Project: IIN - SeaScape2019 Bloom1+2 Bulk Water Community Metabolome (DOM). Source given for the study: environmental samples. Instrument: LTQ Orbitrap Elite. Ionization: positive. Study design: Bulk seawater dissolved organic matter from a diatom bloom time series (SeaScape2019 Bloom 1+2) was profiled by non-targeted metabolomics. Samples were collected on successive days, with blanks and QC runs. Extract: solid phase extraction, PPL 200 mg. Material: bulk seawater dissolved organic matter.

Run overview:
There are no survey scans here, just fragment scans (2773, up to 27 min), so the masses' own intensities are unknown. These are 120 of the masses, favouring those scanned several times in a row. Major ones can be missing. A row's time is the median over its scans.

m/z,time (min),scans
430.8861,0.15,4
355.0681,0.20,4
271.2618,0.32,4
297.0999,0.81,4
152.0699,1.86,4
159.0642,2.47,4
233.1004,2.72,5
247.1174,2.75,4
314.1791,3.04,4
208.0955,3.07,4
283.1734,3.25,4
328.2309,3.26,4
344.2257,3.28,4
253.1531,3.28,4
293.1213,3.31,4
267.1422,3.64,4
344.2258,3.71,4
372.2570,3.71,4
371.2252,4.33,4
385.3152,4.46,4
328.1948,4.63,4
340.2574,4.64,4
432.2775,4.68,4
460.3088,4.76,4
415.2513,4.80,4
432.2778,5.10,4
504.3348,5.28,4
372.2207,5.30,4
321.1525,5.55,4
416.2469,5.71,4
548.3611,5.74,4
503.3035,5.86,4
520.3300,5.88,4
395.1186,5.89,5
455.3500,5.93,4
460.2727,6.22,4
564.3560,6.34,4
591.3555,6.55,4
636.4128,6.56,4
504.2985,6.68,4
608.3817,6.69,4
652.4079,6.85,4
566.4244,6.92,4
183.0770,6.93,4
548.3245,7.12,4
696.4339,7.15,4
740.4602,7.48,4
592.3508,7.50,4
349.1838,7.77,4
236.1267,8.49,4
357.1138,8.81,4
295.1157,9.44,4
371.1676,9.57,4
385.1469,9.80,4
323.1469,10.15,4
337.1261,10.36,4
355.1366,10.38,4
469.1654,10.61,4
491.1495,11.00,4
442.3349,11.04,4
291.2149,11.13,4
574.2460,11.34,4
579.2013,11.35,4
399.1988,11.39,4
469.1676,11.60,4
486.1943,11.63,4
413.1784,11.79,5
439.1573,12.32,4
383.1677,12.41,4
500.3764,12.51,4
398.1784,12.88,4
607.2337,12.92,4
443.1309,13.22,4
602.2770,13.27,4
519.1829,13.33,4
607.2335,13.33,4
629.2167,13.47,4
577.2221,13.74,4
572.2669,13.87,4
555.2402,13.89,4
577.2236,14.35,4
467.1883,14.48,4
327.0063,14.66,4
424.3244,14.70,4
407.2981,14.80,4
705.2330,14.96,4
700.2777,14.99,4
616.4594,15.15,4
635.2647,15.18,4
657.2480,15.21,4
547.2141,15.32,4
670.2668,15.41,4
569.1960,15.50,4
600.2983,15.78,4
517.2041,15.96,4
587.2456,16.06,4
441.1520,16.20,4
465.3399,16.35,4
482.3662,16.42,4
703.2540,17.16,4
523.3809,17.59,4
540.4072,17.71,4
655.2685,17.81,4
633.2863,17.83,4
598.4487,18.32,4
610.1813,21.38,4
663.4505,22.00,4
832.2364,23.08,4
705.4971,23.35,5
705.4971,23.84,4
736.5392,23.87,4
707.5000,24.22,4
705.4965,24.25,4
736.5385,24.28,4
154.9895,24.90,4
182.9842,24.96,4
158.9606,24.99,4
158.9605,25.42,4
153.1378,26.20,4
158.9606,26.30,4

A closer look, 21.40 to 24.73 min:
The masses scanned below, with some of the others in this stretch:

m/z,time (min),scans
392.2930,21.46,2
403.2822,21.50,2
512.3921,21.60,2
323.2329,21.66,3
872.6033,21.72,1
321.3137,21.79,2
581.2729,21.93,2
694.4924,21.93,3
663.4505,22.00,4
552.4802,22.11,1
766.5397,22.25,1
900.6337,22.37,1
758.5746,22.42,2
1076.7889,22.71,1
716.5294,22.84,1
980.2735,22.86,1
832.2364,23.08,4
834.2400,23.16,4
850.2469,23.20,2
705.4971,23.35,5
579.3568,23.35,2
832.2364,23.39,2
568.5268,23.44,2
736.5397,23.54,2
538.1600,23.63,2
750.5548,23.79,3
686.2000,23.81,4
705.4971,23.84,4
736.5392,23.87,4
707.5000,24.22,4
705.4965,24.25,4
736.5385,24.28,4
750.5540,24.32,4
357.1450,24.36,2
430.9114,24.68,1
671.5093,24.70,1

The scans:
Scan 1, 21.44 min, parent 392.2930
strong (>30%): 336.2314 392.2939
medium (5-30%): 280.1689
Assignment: Likely formula C27H37NO ([M+H]+, ion C27H38NO+). (p = 0.81).
Peaks:
  m/z 280.1689 C19H22NO+
  m/z 336.2314 C23H30NO+ (loss of C4H8)
  m/z 392.2939 precursor

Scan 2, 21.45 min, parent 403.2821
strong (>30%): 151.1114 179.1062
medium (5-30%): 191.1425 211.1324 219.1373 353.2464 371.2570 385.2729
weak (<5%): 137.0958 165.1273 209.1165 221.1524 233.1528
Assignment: Composition C25H39O4+; not identified further. (p = 0.94).
Peaks:
  m/z 151.1114 C10H15O+
  m/z 165.1273 C11H17O+
  m/z 179.1062 C11H15O2+
  m/z 191.1425 C13H19O+
  m/z 209.1165 C12H17O3+
  m/z 211.1324 C12H19O3+
  m/z 219.1373 C14H19O2+
  m/z 353.2464 C24H33O2+
  m/z 371.2570 C24H35O3+ (loss of CH4O)
  m/z 385.2729 C25H37O3+ (loss of H2O)

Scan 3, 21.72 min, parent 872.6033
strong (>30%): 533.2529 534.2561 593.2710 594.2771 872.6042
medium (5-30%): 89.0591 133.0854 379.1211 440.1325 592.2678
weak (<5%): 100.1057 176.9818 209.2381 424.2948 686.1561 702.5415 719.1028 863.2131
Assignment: Tentative composition C45H87NNaO13+. Another ion of the same compound would help confirm this. Much of the strong signal is not assigned to this ion.

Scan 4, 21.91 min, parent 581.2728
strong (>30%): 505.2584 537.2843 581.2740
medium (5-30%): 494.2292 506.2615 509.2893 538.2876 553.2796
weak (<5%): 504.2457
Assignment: Likely formula C34H36N4O5 ([M+H]+, ion C34H37N4O5+). (p = 0.86).
Peaks:
  m/z 505.2584 C32H33N4O2+ (loss of C2H4O3)
  m/z 509.2893 C32H37N4O2+ (loss of C2O3)
  m/z 537.2843 C33H37N4O3+ (loss of CO2)
  m/z 553.2796 C33H37N4O4+ (loss of CO)
  m/z 581.2740 precursor
Chance of each structure for C34H36N4O5 [M+H]+:
  C=CC1=C(C)c2cc3nc(c4c5[nH]c(cc6[nH]c(cc1n2)C(C)C6CC)c(C)c5C(=O)OC4=O)C(CCC(=O)OC)C3C: 0.41
  C=Cc1c2[nH]c(c1C)C=C1NC(=C3c4[nH]c(c(C)c4C(=O)C3C(=O)O)C=c3[nH]c(c(C)c3CC)=C2)C(CCC(=O)O)C1C: 0.08
  other: 0.51

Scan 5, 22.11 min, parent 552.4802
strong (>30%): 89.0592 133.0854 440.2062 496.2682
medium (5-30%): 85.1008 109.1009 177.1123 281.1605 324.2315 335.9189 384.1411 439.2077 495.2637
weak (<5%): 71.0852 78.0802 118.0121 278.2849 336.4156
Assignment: Tentative composition C30H66NO7+. Much of the strong signal is not assigned to this ion.

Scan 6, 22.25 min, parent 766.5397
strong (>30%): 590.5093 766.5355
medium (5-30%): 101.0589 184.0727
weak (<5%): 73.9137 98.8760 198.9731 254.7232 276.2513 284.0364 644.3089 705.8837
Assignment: Tentative composition C41H77NNaO10+. (p = 0.53).
Peaks:
  m/z 101.0589 C5H9O2+
  m/z 590.5093 C35H69NNaO4+
  m/z 766.5355 precursor

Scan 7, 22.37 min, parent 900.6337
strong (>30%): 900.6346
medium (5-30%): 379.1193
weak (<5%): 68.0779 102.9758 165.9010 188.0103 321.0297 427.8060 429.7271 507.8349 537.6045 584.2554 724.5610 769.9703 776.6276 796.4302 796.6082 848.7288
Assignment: Composition C47H91NNaO13+; not identified further. Another ion of the same compound would help confirm this.

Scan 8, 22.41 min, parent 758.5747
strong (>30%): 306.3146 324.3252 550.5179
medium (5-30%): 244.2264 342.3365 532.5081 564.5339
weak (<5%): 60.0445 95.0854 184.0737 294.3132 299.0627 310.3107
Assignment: Ranked ion formulas (unconfirmed): C42H80NO10+, score 0.52. The first would be C42H79NO10 as [M+H]+. If C42H80NO10+: peaks explained: 564.5339 C36H70NO3+, 550.5179 C35H68NO3+, 532.5081 C35H66NO2+, 342.3365 C21H44NO2+, 324.3252 C21H42NO+, 306.3146 C21H40N+, 244.2264 C14H30NO2+.

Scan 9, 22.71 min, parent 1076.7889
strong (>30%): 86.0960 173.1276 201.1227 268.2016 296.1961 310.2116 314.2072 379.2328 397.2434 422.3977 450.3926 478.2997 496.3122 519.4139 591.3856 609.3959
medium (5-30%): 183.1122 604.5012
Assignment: Low-mass fragments fit 173.1276 C8H17N2O2+, 86.0960 C5H12N+. Often a marker: 86.0960 (leucine or isoleucine immonium); isomers are possible.

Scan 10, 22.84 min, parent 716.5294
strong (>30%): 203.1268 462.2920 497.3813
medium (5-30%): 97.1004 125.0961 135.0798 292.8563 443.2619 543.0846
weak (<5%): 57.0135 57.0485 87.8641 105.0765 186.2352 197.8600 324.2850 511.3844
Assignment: Low-mass fragments fit 135.0798 C9H11O+, 125.0961 C8H13O+, 97.1004 C7H13+.

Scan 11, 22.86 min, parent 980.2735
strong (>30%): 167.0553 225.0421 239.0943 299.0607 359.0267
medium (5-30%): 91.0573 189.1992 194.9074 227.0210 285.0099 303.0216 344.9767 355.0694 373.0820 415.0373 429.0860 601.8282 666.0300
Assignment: Likely siloxane background ion. (p = 0.95)

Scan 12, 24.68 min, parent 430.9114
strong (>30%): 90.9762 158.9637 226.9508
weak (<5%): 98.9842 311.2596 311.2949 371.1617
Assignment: Likely salt cluster ion. (p = 0.84)

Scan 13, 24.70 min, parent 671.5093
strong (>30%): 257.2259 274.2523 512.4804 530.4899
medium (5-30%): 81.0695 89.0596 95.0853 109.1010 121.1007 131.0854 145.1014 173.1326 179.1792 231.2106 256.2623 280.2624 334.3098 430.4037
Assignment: Low-mass fragments fit 131.0854 C10H11+, 121.1007 C9H13+, 109.1010 C8H13+, 95.0853 C7H11+, 89.0596 C4H9O2+, 81.0695 C6H9+.

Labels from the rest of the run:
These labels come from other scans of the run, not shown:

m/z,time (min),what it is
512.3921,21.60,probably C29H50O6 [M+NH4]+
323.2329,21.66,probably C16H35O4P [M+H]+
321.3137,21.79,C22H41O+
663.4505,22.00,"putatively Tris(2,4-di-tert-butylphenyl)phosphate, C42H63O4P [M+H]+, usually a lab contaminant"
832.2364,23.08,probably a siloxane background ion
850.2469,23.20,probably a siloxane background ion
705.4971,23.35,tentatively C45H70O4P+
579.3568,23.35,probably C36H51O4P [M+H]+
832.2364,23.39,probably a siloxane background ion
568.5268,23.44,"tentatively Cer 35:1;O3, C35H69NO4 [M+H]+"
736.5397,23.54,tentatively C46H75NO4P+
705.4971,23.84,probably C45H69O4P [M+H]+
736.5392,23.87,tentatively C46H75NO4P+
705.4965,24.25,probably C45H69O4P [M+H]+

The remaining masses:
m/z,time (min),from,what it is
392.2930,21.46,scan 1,probably C27H37NO [M+H]+
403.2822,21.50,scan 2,C25H39O4+
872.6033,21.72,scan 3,tentatively C45H87NNaO13+ (the spectrum may be mixed)
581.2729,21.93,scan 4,probably C34H36N4O5 [M+H]+
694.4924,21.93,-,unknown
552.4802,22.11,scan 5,tentatively C30H66NO7+ (the spectrum may be mixed)
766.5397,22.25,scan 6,tentatively C41H77NNaO10+
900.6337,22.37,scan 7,probably C47H91NNaO13+
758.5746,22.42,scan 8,unknown
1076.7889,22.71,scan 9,unknown
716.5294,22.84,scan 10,unknown
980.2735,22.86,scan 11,probably a siloxane background ion
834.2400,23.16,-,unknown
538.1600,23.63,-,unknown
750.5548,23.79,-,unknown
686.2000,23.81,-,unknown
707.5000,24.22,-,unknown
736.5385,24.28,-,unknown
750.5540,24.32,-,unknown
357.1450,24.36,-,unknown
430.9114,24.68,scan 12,probably a salt cluster ion
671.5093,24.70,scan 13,unknown